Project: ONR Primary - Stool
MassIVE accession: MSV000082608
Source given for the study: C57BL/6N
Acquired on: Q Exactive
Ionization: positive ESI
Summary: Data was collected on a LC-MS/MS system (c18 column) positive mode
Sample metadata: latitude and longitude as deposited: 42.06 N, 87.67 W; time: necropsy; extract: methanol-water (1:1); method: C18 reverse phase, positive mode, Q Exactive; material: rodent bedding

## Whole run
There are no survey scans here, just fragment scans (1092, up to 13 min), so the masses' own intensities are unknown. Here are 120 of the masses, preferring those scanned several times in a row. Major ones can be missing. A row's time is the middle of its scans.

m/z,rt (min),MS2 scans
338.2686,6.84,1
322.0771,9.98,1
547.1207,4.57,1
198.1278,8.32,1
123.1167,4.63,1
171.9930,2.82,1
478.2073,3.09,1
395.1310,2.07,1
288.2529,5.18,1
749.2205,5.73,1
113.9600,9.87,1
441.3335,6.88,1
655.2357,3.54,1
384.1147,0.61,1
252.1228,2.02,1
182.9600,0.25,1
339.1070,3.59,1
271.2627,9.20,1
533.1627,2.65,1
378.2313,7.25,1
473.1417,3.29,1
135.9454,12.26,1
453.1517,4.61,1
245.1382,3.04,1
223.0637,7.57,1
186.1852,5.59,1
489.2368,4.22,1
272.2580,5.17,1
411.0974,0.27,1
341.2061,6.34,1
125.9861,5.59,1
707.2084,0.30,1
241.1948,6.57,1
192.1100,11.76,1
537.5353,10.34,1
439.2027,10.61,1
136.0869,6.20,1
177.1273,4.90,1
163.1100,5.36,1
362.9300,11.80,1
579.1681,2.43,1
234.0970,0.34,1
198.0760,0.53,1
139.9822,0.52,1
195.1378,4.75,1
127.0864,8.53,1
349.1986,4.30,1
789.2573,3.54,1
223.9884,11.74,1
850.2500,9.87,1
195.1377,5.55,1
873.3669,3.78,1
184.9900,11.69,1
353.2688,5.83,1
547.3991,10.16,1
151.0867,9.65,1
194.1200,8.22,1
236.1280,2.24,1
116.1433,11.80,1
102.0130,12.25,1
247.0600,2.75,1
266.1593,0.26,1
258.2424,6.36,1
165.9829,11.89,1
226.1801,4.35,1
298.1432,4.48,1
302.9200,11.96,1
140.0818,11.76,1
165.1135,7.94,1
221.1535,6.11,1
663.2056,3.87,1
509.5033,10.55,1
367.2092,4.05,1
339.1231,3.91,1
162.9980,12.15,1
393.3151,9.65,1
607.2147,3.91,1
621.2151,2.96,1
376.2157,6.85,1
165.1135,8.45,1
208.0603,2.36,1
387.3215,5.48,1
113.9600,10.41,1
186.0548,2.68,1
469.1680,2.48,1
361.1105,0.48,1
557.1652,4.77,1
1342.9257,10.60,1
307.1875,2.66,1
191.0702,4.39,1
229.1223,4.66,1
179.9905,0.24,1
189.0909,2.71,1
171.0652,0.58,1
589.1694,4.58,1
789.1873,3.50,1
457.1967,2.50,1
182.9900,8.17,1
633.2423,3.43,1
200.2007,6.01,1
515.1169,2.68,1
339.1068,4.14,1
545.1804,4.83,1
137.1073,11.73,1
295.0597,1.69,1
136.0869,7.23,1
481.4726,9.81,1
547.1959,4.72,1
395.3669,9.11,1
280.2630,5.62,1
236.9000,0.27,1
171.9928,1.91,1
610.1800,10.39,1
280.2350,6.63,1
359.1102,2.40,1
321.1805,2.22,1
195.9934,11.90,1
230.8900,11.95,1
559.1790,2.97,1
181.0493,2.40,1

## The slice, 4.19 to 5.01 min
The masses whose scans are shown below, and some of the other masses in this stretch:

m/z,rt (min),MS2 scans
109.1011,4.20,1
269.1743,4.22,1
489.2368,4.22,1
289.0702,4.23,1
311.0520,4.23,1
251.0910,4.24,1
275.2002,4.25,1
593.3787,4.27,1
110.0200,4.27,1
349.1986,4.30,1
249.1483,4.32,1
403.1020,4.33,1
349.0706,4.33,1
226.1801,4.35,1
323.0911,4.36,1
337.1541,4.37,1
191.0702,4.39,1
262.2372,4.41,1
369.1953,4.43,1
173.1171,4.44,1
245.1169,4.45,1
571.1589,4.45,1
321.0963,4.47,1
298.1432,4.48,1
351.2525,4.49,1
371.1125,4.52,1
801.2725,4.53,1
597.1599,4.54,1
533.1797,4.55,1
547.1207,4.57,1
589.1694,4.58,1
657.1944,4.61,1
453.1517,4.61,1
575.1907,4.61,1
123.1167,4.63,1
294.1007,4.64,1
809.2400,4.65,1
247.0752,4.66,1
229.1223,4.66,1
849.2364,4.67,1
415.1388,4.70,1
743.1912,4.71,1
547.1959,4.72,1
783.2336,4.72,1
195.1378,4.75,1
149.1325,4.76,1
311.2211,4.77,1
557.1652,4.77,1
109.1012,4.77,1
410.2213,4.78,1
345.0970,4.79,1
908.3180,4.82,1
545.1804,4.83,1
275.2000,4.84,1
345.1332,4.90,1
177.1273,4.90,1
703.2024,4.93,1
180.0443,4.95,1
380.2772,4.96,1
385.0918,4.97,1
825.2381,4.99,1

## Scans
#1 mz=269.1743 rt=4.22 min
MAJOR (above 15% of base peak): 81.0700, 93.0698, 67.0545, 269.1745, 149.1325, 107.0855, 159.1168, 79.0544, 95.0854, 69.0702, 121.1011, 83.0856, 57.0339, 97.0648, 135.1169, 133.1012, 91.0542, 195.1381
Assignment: The ion is C15H25O4+. (p = 1.00).
Assigned peaks:
m/z 269.1745 C15H25O4+ (precursor)
m/z 195.1381 C12H19O2+ loss of C3H6O2
m/z 159.1168 C12H15+
m/z 149.1325 C11H17+ loss of C4H8O4
m/z 135.1169 C10H15+ loss of C5H10O4
m/z 133.1012 C10H13+ loss of C5H12O4
m/z 121.1011 C9H13+ loss of C6H12O4
m/z 107.0855 C8H11+ loss of C7H14O4
m/z 97.0648 C6H9O+ loss of C9H16O3
m/z 95.0854 C7H11+ loss of C8H14O4
m/z 93.0698 C7H9+ loss of C8H16O4
m/z 91.0542 C7H7+ loss of C8H18O4
m/z 83.0856 C6H11+ loss of C9H14O4
m/z 81.0700 C6H9+ loss of C9H16O4
m/z 79.0544 C6H7+ loss of C9H18O4
m/z 69.0702 C5H9+
m/z 67.0545 C5H7+
m/z 57.0339 C3H5O+

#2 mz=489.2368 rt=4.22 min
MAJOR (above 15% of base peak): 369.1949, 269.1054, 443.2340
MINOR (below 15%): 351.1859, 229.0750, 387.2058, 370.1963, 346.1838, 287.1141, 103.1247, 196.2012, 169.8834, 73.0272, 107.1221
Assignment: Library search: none. Tentative formulas, best first: C21H37N4O7S+ 0.08.

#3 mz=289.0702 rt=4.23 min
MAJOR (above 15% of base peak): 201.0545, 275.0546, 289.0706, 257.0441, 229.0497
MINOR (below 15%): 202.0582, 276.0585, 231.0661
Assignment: Likely formula C15H12O6 ([M+H]+, ion C15H13O6+). (p = 0.95).
Assigned peaks:
m/z 289.0706 C15H13O6+ (precursor)
m/z 275.0546 C14H11O6+ loss of CH2
m/z 257.0441 C14H9O5+ loss of CH4O
m/z 229.0497 C13H9O4+ loss of C2H4O2
m/z 201.0545 C12H9O3+ loss of C3H4O3

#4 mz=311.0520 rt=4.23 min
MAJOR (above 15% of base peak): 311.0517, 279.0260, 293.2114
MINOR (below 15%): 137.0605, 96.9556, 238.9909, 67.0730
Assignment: Appears at about the same time as scan 3, and the two masses fit one molecule, C15H12O6, as [M+H]+ there and [M+Na]+ here. The ion is then C15H12NaO6+.
Assigned peaks:
m/z 311.0517 C15H12NaO6+ (precursor)
m/z 279.0260 C14H8NaO5+ loss of CH4O
m/z 137.0605 C8H9O2+ loss of C7H3NaO4

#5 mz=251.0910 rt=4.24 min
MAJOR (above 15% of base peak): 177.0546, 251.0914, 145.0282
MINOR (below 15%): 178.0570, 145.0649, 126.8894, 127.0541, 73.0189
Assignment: The ion is C13H15O5+. (p = 1.00). Likely class: Cinnamic acids and derivatives.
Assigned peaks:
m/z 251.0914 C13H15O5+ (precursor)
m/z 177.0546 C10H9O3+ loss of C3H6O2
m/z 145.0649 C10H9O+ loss of C3H6O4
m/z 145.0282 C9H5O2+ loss of C4H10O3
m/z 127.0541 C10H7+ loss of C3H8O5
Ranked candidates:
0.17 COc1cc(C=CC(=O)OCC2CO2)ccc1O as [M+H]+
0.16 1-feruloyl-glycerol, COc1cc(C=CC(=O)OCC(O)CO)ccc1O as [M+H-H2O]+
0.67 not listed

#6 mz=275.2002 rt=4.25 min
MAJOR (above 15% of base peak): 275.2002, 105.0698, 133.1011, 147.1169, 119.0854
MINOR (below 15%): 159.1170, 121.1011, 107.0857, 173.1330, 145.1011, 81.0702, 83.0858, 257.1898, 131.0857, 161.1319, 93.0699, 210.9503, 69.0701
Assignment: The ion is C18H27O2+. (p = 1.00). Likely class: Fatty Acyls.
Assigned peaks:
m/z 275.2002 C18H27O2+ (precursor)
m/z 257.1898 C18H25O+ loss of H2O
m/z 173.1330 C13H17+ loss of C5H10O2
m/z 161.1319 C12H17+ loss of C6H10O2
m/z 159.1170 C12H15+ loss of C6H12O2
m/z 147.1169 C11H15+ loss of C7H12O2
m/z 145.1011 C11H13+ loss of C7H14O2
m/z 133.1011 C10H13+ loss of C8H14O2
m/z 131.0857 C10H11+ loss of C8H16O2
m/z 121.1011 C9H13+ loss of C9H14O2
m/z 119.0854 C9H11+ loss of C9H16O2
m/z 107.0857 C8H11+ loss of C10H16O2
m/z 105.0698 C8H9+ loss of C10H18O2
m/z 93.0699 C7H9+ loss of C11H18O2
m/z 83.0858 C6H11+ loss of C12H16O2
m/z 81.0702 C6H9+ loss of C12H18O2
m/z 69.0701 C5H9+

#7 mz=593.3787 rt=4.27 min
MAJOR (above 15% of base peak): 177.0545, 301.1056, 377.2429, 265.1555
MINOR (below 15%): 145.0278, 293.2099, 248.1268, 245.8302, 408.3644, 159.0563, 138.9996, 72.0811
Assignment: Likely formula C32H52N2O8 ([M+H]+, ion C32H53N2O8+). (p = 0.75).
Assigned peaks:
m/z 377.2429 C21H33N2O4+
m/z 293.2099 C18H29O3+
m/z 265.1555 C14H21N2O3+
m/z 177.0545 C10H9O3+
m/z 145.0278 C9H5O2+
m/z 72.0811 C4H10N+

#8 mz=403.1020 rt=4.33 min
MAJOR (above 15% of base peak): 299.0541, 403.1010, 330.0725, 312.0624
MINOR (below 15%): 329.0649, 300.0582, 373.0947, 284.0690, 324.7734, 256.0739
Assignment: Likely formula C20H18O9 ([M+H]+, ion C20H19O9+). (p = 0.96). Likely class: Flavonoids.
Assigned peaks:
m/z 403.1010 C20H19O9+ (precursor)
m/z 330.0725 C17H14O7+•
m/z 329.0649 C17H13O7+ loss of C3H6O2
m/z 312.0624 C17H12O6+•
m/z 299.0541 C16H11O6+ loss of C4H8O3

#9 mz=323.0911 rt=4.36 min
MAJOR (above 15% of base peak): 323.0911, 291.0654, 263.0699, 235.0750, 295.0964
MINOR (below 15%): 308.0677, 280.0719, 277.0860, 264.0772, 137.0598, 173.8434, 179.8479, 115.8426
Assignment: The ion is C19H15O5+. (p = 1.00).
Assigned peaks:
m/z 323.0911 C19H15O5+ (precursor)
m/z 308.0677 C18H12O5+•
m/z 295.0964 C18H15O4+ loss of CO
m/z 291.0654 C18H11O4+ loss of CH4O
m/z 280.0719 C17H12O4+•
m/z 277.0860 C18H13O3+ loss of CH2O2
m/z 264.0772 C17H12O3+•
m/z 263.0699 C17H11O3+ loss of C2H4O2
m/z 235.0750 C16H11O2+ loss of C3H4O3
m/z 137.0598 C8H9O2+ loss of C11H6O3

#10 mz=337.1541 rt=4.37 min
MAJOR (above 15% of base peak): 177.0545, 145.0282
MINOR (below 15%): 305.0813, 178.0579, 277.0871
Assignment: Likely COc1cc(C=CC(=O)NCCc2c[nH]c3ccccc23)ccc1O (C20H20N2O3, [M+H]+). (p = 0.75).
Assigned peaks:
m/z 177.0545 C10H9O3+ feruloyl acylium
m/z 145.0282 C9H5O2+ loss of C11H16N2O
Ranked candidates for C20H20N2O3 [M+H]+:
0.75 COc1cc(C=CC(=O)NCCc2c[nH]c3ccccc23)ccc1O
0.25 not listed

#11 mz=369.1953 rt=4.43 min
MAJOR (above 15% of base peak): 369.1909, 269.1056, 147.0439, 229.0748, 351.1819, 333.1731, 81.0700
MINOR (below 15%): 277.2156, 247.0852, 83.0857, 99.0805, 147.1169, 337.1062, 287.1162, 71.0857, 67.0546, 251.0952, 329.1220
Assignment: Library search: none. Tentative formulas, best first: C17H29N4O3S+ 0.58; C16H35O5P2+ 0.41. The first would be C17H28N4O3S as [M+H]+. Assuming C17H29N4O3S+: fragment formulas: 333.1731 C17H25N4OS+, 287.1162 C11H19N4O3S+, 269.1056 C11H17N4O2S+, 251.0952 C11H15N4OS+, 247.0852 C8H15N4O3S+, 229.0748 C8H13N4O2S+, 147.1169 C11H15+, 147.0439 C9H7O2+, 99.0805 C6H11O+, 83.0857 C6H11+, 81.0700 C6H9+, 71.0857 C5H11+, 67.0546 C5H7+. Mass differences fit 2 H2O to 333.1731.

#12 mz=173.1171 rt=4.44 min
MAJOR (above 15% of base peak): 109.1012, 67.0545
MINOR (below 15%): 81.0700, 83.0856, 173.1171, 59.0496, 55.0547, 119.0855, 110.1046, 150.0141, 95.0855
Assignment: The ion is C9H17O3+. (p = 1.00).
Assigned peaks:
m/z 173.1171 C9H17O3+ (precursor)
m/z 119.0855 C9H11+ loss of 3 H2O
m/z 109.1012 C8H13+ loss of CH2O2 + H2O
m/z 95.0855 C7H11+ loss of C2H6O3
m/z 83.0856 C6H11+ loss of C3H6O3
m/z 81.0700 C6H9+ loss of C3H8O3
m/z 67.0545 C5H7+ loss of C4H10O3
m/z 59.0496 C3H7O+ loss of C6H10O2
m/z 55.0547 C4H7+ loss of C5H10O3

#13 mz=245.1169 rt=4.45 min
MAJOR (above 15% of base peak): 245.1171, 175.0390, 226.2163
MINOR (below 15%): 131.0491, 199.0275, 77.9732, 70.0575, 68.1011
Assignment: The ion is C15H17O3+. A better scan would help confirm this. (p = 0.98).
Assigned peaks:
m/z 245.1171 C15H17O3+ (precursor)
m/z 175.0390 C10H7O3+ loss of C5H10
m/z 131.0491 C9H7O+ loss of C6H10O2

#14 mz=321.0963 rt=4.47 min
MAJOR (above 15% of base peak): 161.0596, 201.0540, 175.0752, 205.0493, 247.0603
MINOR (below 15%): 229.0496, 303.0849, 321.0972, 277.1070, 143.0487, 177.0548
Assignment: The ion is C16H17O7+. (p = 1.00).
Assigned peaks:
m/z 321.0972 C16H17O7+ (precursor)
m/z 303.0849 C16H15O6+ loss of H2O
m/z 277.1070 C15H17O5+ loss of CO2
m/z 247.0603 C13H11O5+ loss of C3H6O2
m/z 229.0496 C13H9O4+ loss of C3H8O3
m/z 205.0493 C11H9O4+ loss of C5H8O3
m/z 201.0540 C12H9O3+ loss of C4H8O4
m/z 177.0548 C10H9O3+ loss of C6H8O4
m/z 175.0752 C11H11O2+ loss of C5H6O5
m/z 161.0596 C10H9O2+ loss of C6H8O5
m/z 143.0487 C10H7O+ loss of C6H10O6

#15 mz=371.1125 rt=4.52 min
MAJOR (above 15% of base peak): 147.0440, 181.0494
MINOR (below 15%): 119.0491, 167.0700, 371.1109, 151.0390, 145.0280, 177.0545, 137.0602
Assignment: Likely formula C20H18O7 ([M+H]+, ion C20H19O7+). (p = 0.72).
Assigned peaks:
m/z 371.1109 C20H19O7+ (precursor)
m/z 181.0494 C9H9O4+ loss of C11H10O3
m/z 177.0545 C10H9O3+ loss of C10H10O4
m/z 167.0700 C9H11O3+
m/z 151.0390 C8H7O3+
m/z 147.0440 C9H7O2+
m/z 145.0280 C9H5O2+
m/z 137.0602 C8H9O2+
m/z 119.0491 C8H7O+
Ranked candidates for C20H18O7 [M+H]+:
0.09 COc1cc(C=CC(=O)OC(=O)C=Cc2ccc(O)cc2)cc(OC)c1O
0.05 COc1cc(C=CC(=O)Oc2ccc(C=CC(=O)O)cc2)cc(OC)c1O (in silico)
0.03 COc1cc(C=CC(=O)O)cc(OC)c1OC(=O)C=Cc1ccc(O)cc1 (in silico)
0.83 not listed

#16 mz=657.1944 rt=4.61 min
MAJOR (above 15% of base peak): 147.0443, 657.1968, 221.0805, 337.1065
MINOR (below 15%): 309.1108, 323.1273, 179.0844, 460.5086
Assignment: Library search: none. Tentative formulas, best first: C36H33O12+ 0.15.

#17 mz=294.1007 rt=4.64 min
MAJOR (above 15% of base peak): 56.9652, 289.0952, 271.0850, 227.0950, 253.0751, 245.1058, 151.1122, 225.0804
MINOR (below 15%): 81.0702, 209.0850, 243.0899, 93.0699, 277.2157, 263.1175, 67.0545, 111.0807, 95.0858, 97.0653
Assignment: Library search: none. Formula: undetermined. Fragments with one fitting formula: 151.1122 C10H15O+, 111.0807 C7H11O+, 97.0653 C6H9O+, 95.0858 C7H11+, 93.0699 C7H9+, 81.0702 C6H9+, 67.0545 C5H7+.

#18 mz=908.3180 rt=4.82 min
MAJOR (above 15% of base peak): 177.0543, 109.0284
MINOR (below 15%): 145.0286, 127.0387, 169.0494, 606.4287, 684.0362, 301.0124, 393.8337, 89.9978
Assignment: Likely formula C42H50O21 ([M+NH4]+, ion C42H54NO21+). (p = 0.89). Likely class: Carboxylic acids and derivatives.
Assigned peaks:
m/z 177.0543 C10H9O3+
m/z 169.0494 C8H9O4+
m/z 145.0286 C9H5O2+
m/z 127.0387 C6H7O3+
m/z 109.0284 C6H5O2+

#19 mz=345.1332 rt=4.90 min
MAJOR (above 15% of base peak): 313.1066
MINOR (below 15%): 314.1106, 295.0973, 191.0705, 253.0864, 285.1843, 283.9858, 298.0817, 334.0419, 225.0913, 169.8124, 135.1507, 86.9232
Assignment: Likely formula C19H20O6 ([M+H]+, ion C19H21O6+). A better scan would help confirm this. (p = 0.77).
Assigned peaks:
m/z 313.1066 C18H17O5+ loss of CH4O
m/z 295.0973 C18H15O4+
m/z 253.0864 C16H13O3+ loss of C3H8O3
m/z 225.0913 C15H13O2+ loss of C4H8O4
m/z 191.0705 C11H11O3+ loss of C8H10O3

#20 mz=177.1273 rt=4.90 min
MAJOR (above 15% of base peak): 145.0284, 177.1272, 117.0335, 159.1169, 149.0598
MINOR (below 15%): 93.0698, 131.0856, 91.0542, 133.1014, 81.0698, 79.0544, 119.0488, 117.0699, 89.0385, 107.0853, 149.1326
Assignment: The ion is C12H17O+.

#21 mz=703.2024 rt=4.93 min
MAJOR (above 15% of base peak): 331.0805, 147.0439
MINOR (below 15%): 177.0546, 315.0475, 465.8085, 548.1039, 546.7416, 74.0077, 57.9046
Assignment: Tentative composition C37H35O14+. (p = 0.51).
Assigned peaks:
m/z 331.0805 C17H15O7+
m/z 177.0546 C10H9O3+
m/z 147.0439 C9H7O2+

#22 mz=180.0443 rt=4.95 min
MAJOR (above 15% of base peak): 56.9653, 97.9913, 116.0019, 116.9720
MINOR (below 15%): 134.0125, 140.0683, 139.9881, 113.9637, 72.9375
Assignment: Likely calcium adduct ion: CaC6H10N3O+. (p = 0.94)

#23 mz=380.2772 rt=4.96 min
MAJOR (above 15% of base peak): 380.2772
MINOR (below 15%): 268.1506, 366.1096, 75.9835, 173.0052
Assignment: The ion is C20H39NNaO4+. Another ion of the same compound would help confirm this.

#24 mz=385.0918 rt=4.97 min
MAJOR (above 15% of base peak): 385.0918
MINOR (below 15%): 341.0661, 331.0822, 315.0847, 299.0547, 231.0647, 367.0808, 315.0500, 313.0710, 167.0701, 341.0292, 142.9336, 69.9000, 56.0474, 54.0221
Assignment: Tentative composition C20H17O8+. (p = 0.77).
Assigned peaks:
m/z 385.0918 C20H17O8+ (precursor)
m/z 367.0808 C20H15O7+ loss of H2O
m/z 341.0661 C18H13O7+ loss of C2H4O
m/z 341.0292 C17H9O8+ loss of C3H8
m/z 331.0822 C17H15O7+ loss of C3H2O
m/z 315.0500 C16H11O7+ loss of C4H6O
m/z 313.0710 C17H13O6+ loss of C3H4O2
m/z 299.0547 C16H11O6+ loss of C4H6O2
m/z 231.0647 C13H11O4+ loss of C7H6O4
m/z 167.0701 C9H11O3+
Ranked candidates for C20H16O8 [M+H]+:
0.10 COc1cc(O)c2c(=O)c3c(OC)cc4c(c3oc2c1OC)C1C=COC1O4
0.90 not listed

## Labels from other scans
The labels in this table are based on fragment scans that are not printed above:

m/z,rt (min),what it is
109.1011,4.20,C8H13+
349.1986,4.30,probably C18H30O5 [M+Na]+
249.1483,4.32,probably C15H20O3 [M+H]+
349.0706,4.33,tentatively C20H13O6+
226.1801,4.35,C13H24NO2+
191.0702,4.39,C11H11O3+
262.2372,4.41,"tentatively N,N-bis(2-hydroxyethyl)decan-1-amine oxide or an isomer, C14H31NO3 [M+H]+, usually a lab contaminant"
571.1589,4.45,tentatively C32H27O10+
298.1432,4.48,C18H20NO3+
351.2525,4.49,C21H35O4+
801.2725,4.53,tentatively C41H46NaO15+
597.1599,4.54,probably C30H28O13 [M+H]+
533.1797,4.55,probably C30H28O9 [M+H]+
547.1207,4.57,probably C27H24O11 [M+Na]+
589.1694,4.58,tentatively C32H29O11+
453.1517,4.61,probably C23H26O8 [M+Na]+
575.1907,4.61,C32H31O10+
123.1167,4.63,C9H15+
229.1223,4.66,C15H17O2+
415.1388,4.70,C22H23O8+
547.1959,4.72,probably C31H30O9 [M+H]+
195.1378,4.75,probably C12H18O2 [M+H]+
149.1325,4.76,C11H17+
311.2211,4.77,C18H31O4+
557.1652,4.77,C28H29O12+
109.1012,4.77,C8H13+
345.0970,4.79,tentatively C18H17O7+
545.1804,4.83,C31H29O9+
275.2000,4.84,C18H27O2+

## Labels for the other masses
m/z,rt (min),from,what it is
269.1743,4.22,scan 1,C15H25O4+
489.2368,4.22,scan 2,unassigned
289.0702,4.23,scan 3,probably C15H12O6 [M+H]+
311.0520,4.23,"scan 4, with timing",probably [M+Na]+ of the molecule that gives 289.0702 (C15H12O6)
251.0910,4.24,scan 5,C13H15O5+
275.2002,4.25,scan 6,C18H27O2+
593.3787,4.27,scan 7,probably C32H52N2O8 [M+H]+
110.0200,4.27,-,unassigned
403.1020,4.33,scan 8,probably C20H18O9 [M+H]+
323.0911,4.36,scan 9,C19H15O5+
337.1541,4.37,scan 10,"likely COc1cc(C=CC(=O)NCCc2c[nH]c3ccccc23)ccc1O, C20H20N2O3 [M+H]+"
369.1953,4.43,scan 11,unassigned
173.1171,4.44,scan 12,C9H17O3+
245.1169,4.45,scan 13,probably C15H17O3+
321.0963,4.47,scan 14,C16H17O7+
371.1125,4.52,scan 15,probably C20H18O7 [M+H]+
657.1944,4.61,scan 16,unassigned
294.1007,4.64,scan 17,unassigned
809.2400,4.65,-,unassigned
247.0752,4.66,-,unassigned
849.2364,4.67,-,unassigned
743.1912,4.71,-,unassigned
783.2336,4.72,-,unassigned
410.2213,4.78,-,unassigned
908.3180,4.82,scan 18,probably C42H50O21 [M+NH4]+
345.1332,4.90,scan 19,probably C19H20O6 [M+H]+
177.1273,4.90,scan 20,probably C12H17O+
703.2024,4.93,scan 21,tentatively C37H35O14+
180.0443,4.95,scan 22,probably a calcium adduct ion
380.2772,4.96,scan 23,probably C20H39NNaO4+
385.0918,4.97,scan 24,tentatively C20H17O8+
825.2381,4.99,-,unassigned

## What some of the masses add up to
- At 4.23 min, 2 masses probably come from one molecule, C15H12O6: 289.0702 [M+H]+ and 311.0520 [M+Na]+.